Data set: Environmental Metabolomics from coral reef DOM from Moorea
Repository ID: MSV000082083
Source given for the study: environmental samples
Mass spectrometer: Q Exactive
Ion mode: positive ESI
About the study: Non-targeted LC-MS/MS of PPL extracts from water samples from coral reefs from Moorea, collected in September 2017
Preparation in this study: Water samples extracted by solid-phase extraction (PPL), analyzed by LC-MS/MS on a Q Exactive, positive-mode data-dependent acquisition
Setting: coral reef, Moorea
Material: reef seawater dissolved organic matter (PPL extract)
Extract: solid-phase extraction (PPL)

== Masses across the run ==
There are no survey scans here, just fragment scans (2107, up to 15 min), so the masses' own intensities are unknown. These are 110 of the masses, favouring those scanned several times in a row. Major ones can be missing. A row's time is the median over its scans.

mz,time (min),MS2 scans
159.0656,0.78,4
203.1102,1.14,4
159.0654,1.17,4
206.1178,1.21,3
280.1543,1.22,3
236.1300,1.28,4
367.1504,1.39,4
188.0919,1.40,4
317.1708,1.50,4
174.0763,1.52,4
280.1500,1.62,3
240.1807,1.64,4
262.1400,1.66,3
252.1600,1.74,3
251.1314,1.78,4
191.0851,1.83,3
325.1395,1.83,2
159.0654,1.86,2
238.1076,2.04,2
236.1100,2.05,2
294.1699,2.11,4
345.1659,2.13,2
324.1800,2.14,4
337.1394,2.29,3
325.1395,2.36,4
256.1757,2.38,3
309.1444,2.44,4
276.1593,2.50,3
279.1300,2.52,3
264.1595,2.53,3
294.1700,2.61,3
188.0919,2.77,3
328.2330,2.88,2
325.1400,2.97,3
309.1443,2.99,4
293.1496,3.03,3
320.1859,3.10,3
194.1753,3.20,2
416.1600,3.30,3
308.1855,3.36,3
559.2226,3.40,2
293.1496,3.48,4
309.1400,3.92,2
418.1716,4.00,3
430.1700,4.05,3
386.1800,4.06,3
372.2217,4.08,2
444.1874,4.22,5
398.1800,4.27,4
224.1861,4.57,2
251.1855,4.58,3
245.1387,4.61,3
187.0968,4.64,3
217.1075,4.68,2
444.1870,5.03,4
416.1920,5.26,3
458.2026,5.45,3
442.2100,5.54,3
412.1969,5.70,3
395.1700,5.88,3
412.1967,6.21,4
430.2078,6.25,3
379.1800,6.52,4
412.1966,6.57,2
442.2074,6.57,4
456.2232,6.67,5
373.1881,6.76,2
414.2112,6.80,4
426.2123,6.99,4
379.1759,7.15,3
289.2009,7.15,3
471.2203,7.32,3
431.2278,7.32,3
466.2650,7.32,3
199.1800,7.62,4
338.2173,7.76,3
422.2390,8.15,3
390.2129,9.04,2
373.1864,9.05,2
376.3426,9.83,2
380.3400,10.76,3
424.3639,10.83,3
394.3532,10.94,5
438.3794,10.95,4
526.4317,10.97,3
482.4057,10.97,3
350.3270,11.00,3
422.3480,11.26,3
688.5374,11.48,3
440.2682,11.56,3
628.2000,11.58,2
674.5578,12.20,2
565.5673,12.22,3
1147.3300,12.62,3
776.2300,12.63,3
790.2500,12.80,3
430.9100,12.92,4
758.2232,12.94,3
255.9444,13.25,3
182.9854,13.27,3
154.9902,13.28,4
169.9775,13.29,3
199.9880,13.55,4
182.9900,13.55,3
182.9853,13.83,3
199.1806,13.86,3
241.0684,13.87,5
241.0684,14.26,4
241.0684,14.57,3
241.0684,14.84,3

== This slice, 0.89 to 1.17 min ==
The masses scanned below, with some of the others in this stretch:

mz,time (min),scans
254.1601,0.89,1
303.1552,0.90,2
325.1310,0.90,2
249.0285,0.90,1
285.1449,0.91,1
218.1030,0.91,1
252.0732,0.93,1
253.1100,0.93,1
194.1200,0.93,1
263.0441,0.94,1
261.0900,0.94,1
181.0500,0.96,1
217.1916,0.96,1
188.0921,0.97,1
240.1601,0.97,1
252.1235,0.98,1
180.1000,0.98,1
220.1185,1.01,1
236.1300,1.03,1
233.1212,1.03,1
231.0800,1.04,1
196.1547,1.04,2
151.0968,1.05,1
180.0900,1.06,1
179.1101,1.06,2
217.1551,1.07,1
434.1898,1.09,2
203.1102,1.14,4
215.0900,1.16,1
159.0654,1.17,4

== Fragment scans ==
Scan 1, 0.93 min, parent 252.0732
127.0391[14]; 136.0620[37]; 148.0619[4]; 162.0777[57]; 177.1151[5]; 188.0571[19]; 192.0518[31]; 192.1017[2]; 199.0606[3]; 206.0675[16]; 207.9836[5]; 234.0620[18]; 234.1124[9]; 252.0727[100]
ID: Likely 2-(9H-purin-6-ylamino)butanedioic acid, O=C(O)CC(Nc1ncnc2[nH]cnc12)C(=O)O (C9H9N5O4, [M+H]+). Estimated probability 0.72.
Peaks:
- m/z 127.0391 C6H7O3+ (C3H3N5O lost)
- m/z 136.0620 C5H6N5+ protonated adenine
- m/z 148.0619 C6H6N5+ (C3H4O4 lost)
- m/z 162.0777 C7H8N5+ (C2H2O4 lost)
- m/z 188.0571 C8H6N5O+ (CH2O2 + H2O lost)
- m/z 192.0518 C7H6N5O2+ (*C(Nc1ncnc2[nH]cnc12)C(=O)O)
- m/z 206.0675 C8H8N5O2+ (CH2O2 lost)
- m/z 234.0620 C9H8N5O3+ (H2O lost)
- m/z 252.0727 C9H10N5O4+ (precursor)
Chance of each structure for C9H9N5O4 [M+H]+:
- 2-(9H-purin-6-ylamino)butanedioic acid, O=C(O)CC(Nc1ncnc2[nH]cnc12)C(=O)O (0.72)
- none of these (0.28)

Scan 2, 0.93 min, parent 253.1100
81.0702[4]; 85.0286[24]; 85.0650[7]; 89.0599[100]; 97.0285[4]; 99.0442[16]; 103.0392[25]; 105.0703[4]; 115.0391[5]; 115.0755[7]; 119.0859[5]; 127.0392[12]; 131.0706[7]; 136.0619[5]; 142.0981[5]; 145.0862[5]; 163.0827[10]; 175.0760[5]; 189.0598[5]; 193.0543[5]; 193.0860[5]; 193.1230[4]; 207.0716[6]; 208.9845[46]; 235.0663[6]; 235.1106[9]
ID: Small ions: 131.0706 C6H11O3+, 119.0859 C9H11+, 115.0755 C6H11O2+, 103.0392 C4H7O3+, 89.0599 C4H9O2+, 85.0650 C5H9O+. Often a marker: 89.0599 (polyethylene glycol unit); isomers are possible. No confident formula. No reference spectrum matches.

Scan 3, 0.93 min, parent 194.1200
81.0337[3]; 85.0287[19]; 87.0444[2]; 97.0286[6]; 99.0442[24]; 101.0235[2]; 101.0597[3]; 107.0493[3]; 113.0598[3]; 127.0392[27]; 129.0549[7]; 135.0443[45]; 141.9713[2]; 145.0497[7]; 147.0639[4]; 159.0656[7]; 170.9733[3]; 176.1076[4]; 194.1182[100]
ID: No confident formula. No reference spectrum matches.

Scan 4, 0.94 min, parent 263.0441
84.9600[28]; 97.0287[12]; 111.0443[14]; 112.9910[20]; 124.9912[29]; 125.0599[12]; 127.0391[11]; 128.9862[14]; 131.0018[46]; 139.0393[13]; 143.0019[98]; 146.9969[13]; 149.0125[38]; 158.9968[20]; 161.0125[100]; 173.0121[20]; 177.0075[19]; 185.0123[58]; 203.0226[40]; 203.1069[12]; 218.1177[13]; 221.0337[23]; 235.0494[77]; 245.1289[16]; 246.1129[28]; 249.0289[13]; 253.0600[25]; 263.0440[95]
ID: Likely metal adduct ion. Estimated probability 0.86.

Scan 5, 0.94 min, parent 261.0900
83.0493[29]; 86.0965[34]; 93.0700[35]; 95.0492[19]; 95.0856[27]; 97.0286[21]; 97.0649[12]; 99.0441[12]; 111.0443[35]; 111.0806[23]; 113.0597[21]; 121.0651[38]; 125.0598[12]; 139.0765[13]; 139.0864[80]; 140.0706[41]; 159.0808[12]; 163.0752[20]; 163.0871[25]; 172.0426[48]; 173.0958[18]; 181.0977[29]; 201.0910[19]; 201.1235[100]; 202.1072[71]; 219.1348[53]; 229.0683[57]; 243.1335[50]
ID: Small ions: 140.0706 C7H10NO2+, 125.0598 C7H9O2+, 121.0651 C8H9O+, 113.0597 C6H9O2+, 111.0806 C7H11O+, 111.0443 C6H7O2+, 99.0441 C5H7O2+, 97.0649 C6H9O+, 97.0286 C5H5O2+, 95.0856 C7H11+, 95.0492 C6H7O+, 93.0700 C7H9+, 86.0965 C5H12N+, 83.0493 C5H7O+. Often a marker: 86.0965 (leucine or isoleucine immonium); isomers are possible. Ranked ion formulas (unconfirmed): C10H17N2O4S+, score 0.14. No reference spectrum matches.

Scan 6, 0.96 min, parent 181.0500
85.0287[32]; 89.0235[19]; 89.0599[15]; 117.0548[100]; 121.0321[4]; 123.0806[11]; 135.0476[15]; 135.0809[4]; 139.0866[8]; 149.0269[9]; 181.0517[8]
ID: Ranked ion formulas (unconfirmed): C9H9O4+, score 0.95. Assuming C9H9O4+: fragments: 89.0235 C3H5O3+, 85.0287 C4H5O2+. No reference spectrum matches.

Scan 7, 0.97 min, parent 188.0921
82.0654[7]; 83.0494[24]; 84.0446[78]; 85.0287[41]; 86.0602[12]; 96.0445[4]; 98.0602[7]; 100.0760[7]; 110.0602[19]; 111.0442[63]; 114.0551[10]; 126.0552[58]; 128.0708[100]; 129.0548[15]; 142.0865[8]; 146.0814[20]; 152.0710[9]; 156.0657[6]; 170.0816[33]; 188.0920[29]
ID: Composition C8H14NO4+; not identified further. Estimated probability 1.00. Class: Organooxygen compounds. May be an in-source fragment.
Peaks:
- m/z 82.0654 C5H8N+ (C3H6O4 lost)
- m/z 83.0494 C5H7O+ (C3H7NO3 lost)
- m/z 84.0446 C4H6NO+ (C4H8O3 lost)
- m/z 85.0287 C4H5O2+ (C4H9NO2 lost)
- m/z 86.0602 C4H8NO+ (C4H6O3 lost)
- m/z 96.0445 C5H6NO+ (C3H8O3 lost)
- m/z 98.0602 C5H8NO+ (C3H6O3 lost)
- m/z 100.0760 C5H10NO+ (C3H4O3 lost)
- m/z 110.0602 C6H8NO+ (C2H6O3 lost)
- m/z 111.0442 C6H7O2+ (C2H7NO2 lost)
- m/z 114.0551 C5H8NO2+ (C3H6O2 lost)
- m/z 126.0552 C6H8NO2+ (C2H6O2 lost)
- m/z 128.0708 C6H10NO2+ (C2H4O2 lost)
- m/z 129.0548 C6H9O3+ (C2H5NO lost)
- m/z 142.0865 C7H12NO2+ (CH2O2 lost)
- m/z 146.0814 C6H12NO3+ (C2H2O lost)
- m/z 152.0710 C8H10NO2+ (2 H2O lost)
- m/z 156.0657 C7H10NO3+ (CH4O lost)
- m/z 170.0816 C8H12NO3+ (H2O lost)
- m/z 188.0920 C8H14NO4+ (precursor)

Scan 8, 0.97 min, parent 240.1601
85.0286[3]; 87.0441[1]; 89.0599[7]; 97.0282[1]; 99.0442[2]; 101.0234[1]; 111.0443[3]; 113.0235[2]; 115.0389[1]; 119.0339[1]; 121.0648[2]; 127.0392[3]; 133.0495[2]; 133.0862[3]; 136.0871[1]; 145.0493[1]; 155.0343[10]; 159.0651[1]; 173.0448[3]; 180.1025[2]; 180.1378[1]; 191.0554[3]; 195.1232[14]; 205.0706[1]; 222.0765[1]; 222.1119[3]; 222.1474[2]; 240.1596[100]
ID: Ion C13H22NO3+, likely [M+H]+ of C13H21NO3; structure open.

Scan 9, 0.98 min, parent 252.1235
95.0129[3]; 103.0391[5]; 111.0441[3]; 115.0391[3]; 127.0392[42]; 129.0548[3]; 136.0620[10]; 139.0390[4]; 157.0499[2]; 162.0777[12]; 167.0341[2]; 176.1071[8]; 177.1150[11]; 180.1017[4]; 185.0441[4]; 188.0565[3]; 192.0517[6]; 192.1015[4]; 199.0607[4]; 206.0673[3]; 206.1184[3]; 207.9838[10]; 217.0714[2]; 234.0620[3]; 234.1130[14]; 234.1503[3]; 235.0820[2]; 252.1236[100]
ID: Composition C13H18NO4+; not identified further. Estimated probability 1.00.
Peaks:
- m/z 95.0129 C5H3O2+ (C8H15NO2 lost)
- m/z 103.0391 C4H7O3+ (C9H11NO lost)
- m/z 111.0441 C6H7O2+ (C7H11NO2 lost)
- m/z 115.0391 C5H7O3+ (C8H11NO lost)
- m/z 127.0392 C6H7O3+ (C7H11NO lost)
- m/z 129.0548 C6H9O3+ (C7H9NO lost)
- m/z 139.0390 C7H7O3+ (C6H11NO lost)
- m/z 157.0499 C7H9O4+ (C6H9N lost)
- m/z 167.0341 C8H7O4+ (C5H11N lost)
- m/z 176.1071 C11H14NO+ (C2H4O3 lost)
- m/z 177.1150 C11H15NO+•
- m/z 180.1017 C10H14NO2+ (C3H4O2 lost)
- m/z 192.1015 C11H14NO2+ (C2H4O2 lost)
- m/z 206.1184 C12H16NO2+ (CH2O2 lost)
- m/z 234.1130 C13H16NO3+ (H2O lost)
- m/z 252.1236 C13H18NO4+ (precursor)

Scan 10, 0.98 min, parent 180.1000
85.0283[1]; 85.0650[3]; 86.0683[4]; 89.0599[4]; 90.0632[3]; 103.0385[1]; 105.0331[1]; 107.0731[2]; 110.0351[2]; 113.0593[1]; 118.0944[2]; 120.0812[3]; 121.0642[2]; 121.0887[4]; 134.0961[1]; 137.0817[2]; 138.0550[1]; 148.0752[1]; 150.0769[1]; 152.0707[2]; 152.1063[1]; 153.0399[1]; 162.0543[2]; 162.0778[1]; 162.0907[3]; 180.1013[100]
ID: Ion C10H14NO2+, likely [M+H]+ of C10H13NO2; structure open. Estimated probability 0.76.
Peaks:
- m/z 85.0283 C4H5O2+ (C6H9N lost)
- m/z 85.0650 C5H9O+ (C5H5NO lost)
- m/z 105.0331 C7H5O+ (C3H9NO lost)
- m/z 107.0731 C7H9N+•
- m/z 113.0593 C6H9O2+ (C4H5N lost)
- m/z 120.0812 C8H10N+ (C2H4O2 lost)
- m/z 121.0642 C8H9O+ (C2H5NO lost)
- m/z 121.0887 C8H11N+•
- m/z 134.0961 C9H12N+ (CH2O2 lost)
- m/z 138.0550 C7H8NO2+ (C3H6 lost)
- m/z 148.0752 C9H10NO+ (CH4O lost)
- m/z 152.0707 C8H10NO2+ (C2H4 lost)
- m/z 152.1063 C9H14NO+ (CO lost)
- m/z 162.0907 C10H12NO+ (H2O lost)
- m/z 180.1013 C10H14NO2+ (precursor)

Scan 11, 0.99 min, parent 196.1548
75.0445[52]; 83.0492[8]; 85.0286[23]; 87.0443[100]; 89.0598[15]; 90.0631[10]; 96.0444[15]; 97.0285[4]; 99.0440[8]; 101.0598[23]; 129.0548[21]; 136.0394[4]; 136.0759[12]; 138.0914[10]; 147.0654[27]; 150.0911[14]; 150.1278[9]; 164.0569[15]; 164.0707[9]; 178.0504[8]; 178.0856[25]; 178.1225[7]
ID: Ion C8H22NO4+, likely [M+NH4]+ of C8H18O4; structure open. Estimated probability 0.83.
Peaks:
- m/z 75.0445 C3H7O2+
- m/z 83.0492 C5H7O+
- m/z 85.0286 C4H5O2+
- m/z 87.0443 C4H7O2+
- m/z 89.0598 C4H9O2+
- m/z 99.0440 C5H7O2+
- m/z 101.0598 C5H9O2+

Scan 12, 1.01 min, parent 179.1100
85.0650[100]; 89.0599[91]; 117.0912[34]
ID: Ranked ion formulas (unconfirmed): C8H19O2S+, score 0.84. Top candidate: [M+H]+ of C8H18O2S. Assuming C8H19O2S+: assigned ions: 117.0912 C6H13O2+, 85.0650 C5H9O+. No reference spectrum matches.

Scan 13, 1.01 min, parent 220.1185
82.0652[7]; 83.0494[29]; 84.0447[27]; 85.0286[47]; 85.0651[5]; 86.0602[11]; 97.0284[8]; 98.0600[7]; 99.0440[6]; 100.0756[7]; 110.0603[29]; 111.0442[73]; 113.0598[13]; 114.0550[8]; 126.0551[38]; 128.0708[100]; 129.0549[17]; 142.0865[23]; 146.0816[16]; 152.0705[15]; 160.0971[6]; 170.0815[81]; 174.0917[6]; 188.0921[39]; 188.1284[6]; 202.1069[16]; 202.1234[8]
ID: Ion C9H18NO5+, likely [M+H]+ of C9H17NO5; structure open. Estimated probability 0.99.
Peaks:
- m/z 82.0652 C5H8N+ (C4H10O5 lost)
- m/z 83.0494 C5H7O+ (C4H11NO4 lost)
- m/z 84.0447 C4H6NO+ (C5H12O4 lost)
- m/z 85.0286 C4H5O2+ (C5H13NO3 lost)
- m/z 85.0651 C5H9O+ (C4H9NO4 lost)
- m/z 86.0602 C4H8NO+ (C5H10O4 lost)
- m/z 97.0284 C5H5O2+
- m/z 98.0600 C5H8NO+ (C4H10O4 lost)
- m/z 99.0440 C5H7O2+ (C4H11NO3 lost)
- m/z 100.0756 C5H10NO+ (C4H8O4 lost)
- m/z 110.0603 C6H8NO+
- m/z 111.0442 C6H7O2+
- m/z 113.0598 C6H9O2+ (C3H9NO3 lost)
- m/z 114.0550 C5H8NO2+ (C4H10O3 lost)
- m/z 126.0551 C6H8NO2+
- m/z 128.0708 C6H10NO2+ (C3H8O3 lost)
- m/z 129.0549 C6H9O3+ (C3H9NO2 lost)
- m/z 142.0865 C7H12NO2+ (C2H6O3 lost)
- m/z 146.0816 C6H12NO3+ (C3H6O2 lost)
- m/z 152.0705 C8H10NO2+
- m/z 160.0971 C7H14NO3+ (C2H4O2 lost)
- m/z 170.0815 C8H12NO3+
- m/z 188.0921 C8H14NO4+ (CH4O lost)
- m/z 202.1069 C9H16NO4+ (H2O lost)

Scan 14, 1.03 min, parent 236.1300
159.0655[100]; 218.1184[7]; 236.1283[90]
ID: Tentative composition C13H18NO3+.

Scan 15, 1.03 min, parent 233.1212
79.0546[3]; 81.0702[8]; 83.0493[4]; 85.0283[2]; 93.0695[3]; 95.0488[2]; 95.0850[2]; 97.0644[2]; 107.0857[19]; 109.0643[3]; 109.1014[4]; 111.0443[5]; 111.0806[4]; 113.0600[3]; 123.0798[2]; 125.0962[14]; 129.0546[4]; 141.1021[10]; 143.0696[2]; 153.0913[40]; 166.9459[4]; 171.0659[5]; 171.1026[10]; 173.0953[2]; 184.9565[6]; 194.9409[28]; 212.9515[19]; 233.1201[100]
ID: Small ions: 129.0546 C6H9O3+, 125.0962 C8H13O+, 113.0600 C6H9O2+, 111.0806 C7H11O+, 109.1014 C8H13+, 85.0283 C4H5O2+, 83.0493 C5H7O+, 81.0702 C6H9+. No confident formula. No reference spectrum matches.

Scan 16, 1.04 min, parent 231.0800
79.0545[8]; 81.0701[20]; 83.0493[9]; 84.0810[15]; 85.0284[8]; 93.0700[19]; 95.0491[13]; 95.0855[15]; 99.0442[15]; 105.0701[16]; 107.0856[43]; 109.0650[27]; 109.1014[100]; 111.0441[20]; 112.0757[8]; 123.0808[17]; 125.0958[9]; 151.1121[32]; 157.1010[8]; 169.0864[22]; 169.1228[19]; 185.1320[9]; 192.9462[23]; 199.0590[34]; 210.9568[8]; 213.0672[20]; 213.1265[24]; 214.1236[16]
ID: Small ions: 169.0864 C9H13O3+, 157.1010 C12H13+, 151.1121 C10H15O+, 123.0808 C8H11O+, 112.0757 C6H10NO+, 111.0441 C6H7O2+, 109.1014 C8H13+, 109.0650 C7H9O+, 107.0856 C8H11+, 105.0701 C8H9+, 99.0442 C5H7O2+, 95.0855 C7H11+, 95.0491 C6H7O+, 93.0700 C7H9+, 85.0284 C4H5O2+, 84.0810 C5H10N+, 83.0493 C5H7O+, 81.0701 C6H9+, 79.0545 C6H7+. Often a marker: 84.0810 (lysine or pipecolate immonium); isomers are possible. No confident formula. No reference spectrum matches.

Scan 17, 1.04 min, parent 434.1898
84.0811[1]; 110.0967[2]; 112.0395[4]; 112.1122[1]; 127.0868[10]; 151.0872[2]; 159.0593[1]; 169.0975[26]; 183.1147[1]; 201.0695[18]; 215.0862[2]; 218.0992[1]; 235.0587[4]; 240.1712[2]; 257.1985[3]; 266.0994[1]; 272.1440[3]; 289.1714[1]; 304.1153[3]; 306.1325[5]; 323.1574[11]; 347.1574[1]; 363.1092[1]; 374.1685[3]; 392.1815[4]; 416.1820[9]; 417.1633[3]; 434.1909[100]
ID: Ion C17H32N5O4S2+, likely [M+H]+ of C17H31N5O4S2; structure open. Estimated probability 0.85. Class: Carboxylic acids and derivatives.
Peaks:
- m/z 84.0811 C5H10N+
- m/z 110.0967 C7H12N+
- m/z 112.0395 C5H6NO2+
- m/z 112.1122 C7H14N+
- m/z 127.0868 C6H11N2O+
- m/z 151.0872 C8H11N2O+
- m/z 159.0593 C6H11N2OS+
- m/z 169.0975 C8H13N2O2+
- m/z 218.0992 C13H16NS+
- m/z 240.1712 C12H22N3O2+ (C5H10N2O2S2 lost)
- m/z 266.0994 C9H20N3O2S2+ (C8H12N2O2 lost)
- m/z 304.1153 C12H22N3O2S2+ (C5H10N2O2 lost)
- m/z 323.1574 C12H27N4O2S2+ (C5H5NO2 lost)
- m/z 347.1574 C14H27N4O2S2+ (C3H5NO2 lost)
- m/z 374.1685 C15H28N5O2S2+ (C2H4O2 lost)
- m/z 417.1633 C17H29N4O4S2+ (NH3 lost)
- m/z 434.1909 C17H32N5O4S2+ (precursor)

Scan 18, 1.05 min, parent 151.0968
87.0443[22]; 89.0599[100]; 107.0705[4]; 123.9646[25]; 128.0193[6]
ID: Likely Triethylene glycol, OCCOCCOCCO (C6H14O4, [M+H]+). Estimated probability 0.78.
Peaks:
- m/z 87.0443 C4H7O2+
- m/z 89.0599 C4H9O2+ (*CCOCCO)
- m/z 107.0705 C4H11O3+ (C2H4O lost)
Chance of each structure for C6H14O4 [M+H]+:
- Triethylene glycol, OCCOCCOCCO (0.78)
- none of these (0.22)

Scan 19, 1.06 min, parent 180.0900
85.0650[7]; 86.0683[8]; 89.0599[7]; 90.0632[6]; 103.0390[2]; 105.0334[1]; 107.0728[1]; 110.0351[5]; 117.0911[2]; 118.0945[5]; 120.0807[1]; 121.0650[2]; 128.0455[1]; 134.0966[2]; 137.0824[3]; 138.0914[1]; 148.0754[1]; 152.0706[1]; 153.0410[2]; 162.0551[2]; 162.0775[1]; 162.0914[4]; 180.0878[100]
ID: Small ions: 162.0775 C7H8N5+, 152.0706 C8H10NO2+, 138.0914 C8H12NO+, 137.0824 C6H9N4+, 134.0966 C9H12N+, 121.0650 C8H9O+, 120.0807 C8H10N+, 117.0911 C6H13O2+, 110.0351 C4H4N3O+, 85.0650 C5H9O+. Often a marker: 120.0807 (phenylalanine immonium); isomers are possible. No confident formula. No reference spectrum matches.

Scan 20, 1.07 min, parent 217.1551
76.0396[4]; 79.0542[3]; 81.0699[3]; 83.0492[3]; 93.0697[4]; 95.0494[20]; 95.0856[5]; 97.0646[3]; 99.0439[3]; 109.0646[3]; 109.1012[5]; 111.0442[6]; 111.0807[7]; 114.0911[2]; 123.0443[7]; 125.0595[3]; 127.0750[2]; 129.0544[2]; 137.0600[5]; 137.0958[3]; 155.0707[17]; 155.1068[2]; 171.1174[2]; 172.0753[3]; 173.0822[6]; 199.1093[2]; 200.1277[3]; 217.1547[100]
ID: Tentative composition C10H21N2O3+. This ion alone may not settle the call. Estimated probability 0.59.
Peaks:
- m/z 76.0396 C2H6NO2+ (C8H15NO lost)
- m/z 79.0542 C6H7+
- m/z 81.0699 C6H9+ (C4H12N2O3 lost)
- m/z 83.0492 C5H7O+ (C5H14N2O2 lost)
- m/z 93.0697 C7H9+
- m/z 95.0494 C6H7O+
- m/z 95.0856 C7H11+ (C3H10N2O3 lost)
- m/z 97.0646 C6H9O+ (C4H12N2O2 lost)
- m/z 99.0439 C5H7O2+ (C5H14N2O lost)
- m/z 109.0646 C7H9O+
- m/z 109.1012 C8H13+ (C2H8N2O3 lost)
- m/z 111.0442 C6H7O2+
- m/z 111.0807 C7H11O+ (C3H10N2O2 lost)
- m/z 114.0911 C6H12NO+ (C4H9NO2 lost)
- m/z 125.0595 C7H9O2+
- m/z 127.0750 C7H11O2+ (C3H10N2O lost)
- m/z 129.0544 C6H9O3+ (C4H12N2 lost)
- m/z 137.0958 C9H13O+
- m/z 155.1068 C9H15O2+ (CH6N2O lost)
- m/z 200.1277 C10H18NO3+ (NH3 lost)
- m/z 217.1547 C10H21N2O3+ (precursor)

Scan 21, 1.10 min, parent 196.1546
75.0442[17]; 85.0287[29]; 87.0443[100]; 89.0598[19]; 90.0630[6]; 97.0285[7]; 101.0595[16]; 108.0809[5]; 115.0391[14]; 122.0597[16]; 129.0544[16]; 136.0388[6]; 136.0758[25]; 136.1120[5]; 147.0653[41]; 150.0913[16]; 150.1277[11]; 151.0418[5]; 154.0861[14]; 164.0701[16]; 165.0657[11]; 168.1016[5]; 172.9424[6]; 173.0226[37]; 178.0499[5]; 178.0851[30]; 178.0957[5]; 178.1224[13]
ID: Ion C8H22NO4+, likely [M+NH4]+ of C8H18O4; structure open.

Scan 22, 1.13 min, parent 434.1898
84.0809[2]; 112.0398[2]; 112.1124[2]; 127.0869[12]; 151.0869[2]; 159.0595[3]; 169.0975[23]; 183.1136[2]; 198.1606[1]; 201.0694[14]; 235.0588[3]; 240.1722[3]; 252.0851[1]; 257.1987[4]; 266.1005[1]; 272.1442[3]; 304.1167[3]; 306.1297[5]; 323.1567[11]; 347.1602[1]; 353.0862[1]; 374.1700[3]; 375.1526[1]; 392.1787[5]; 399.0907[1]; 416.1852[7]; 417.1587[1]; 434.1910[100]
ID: Ion C17H32N5O4S2+, likely [M+H]+ of C17H31N5O4S2; structure open. Estimated probability 0.85. Class: Carboxylic acids and derivatives.
Peaks:
- m/z 84.0809 C5H10N+
- m/z 112.0398 C5H6NO2+
- m/z 112.1124 C7H14N+
- m/z 127.0869 C6H11N2O+
- m/z 151.0869 C8H11N2O+
- m/z 159.0595 C6H11N2OS+
- m/z 169.0975 C8H13N2O2+
- m/z 183.1136 C9H15N2O2+
- m/z 198.1606 C10H20N3O+
- m/z 306.1297 C12H24N3O2S2+ (C5H8N2O2 lost)
- m/z 323.1567 C12H27N4O2S2+ (C5H5NO2 lost)
- m/z 375.1526 C15H27N4O3S2+ (C2H5NO lost)
- m/z 392.1787 C15H30N5O3S2+ (C2H2O lost)
- m/z 434.1910 C17H32N5O4S2+ (precursor)

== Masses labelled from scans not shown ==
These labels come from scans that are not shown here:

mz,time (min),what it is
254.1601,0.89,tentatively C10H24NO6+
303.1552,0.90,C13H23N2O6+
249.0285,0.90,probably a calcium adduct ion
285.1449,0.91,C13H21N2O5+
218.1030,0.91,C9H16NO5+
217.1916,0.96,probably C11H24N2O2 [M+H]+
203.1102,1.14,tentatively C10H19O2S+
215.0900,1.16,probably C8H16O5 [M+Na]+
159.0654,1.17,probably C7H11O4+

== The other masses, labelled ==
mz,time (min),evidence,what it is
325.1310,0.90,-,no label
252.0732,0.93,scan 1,"likely 2-(9H-purin-6-ylamino)butanedioic acid, C9H9N5O4 [M+H]+"
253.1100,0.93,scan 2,no label
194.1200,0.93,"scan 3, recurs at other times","no label (perhaps background, or a peak's tail)"
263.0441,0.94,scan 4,probably a metal adduct ion
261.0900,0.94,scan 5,no label
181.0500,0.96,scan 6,no label
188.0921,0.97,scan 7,C8H14NO4+
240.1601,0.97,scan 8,probably C13H21NO3 [M+H]+
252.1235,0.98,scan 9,C13H18NO4+
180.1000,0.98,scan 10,probably C10H13NO2 [M+H]+
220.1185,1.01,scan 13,probably C9H17NO5 [M+H]+
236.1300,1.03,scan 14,tentatively C13H18NO3+
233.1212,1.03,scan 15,no label
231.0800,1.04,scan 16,no label
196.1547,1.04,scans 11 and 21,probably C8H18O4 [M+NH4]+
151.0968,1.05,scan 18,"likely Triethylene glycol, C6H14O4 [M+H]+, usually a lab contaminant"
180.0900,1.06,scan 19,no label
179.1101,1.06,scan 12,no label
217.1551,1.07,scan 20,tentatively C10H21N2O3+
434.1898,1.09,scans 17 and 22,probably C17H31N5O4S2 [M+H]+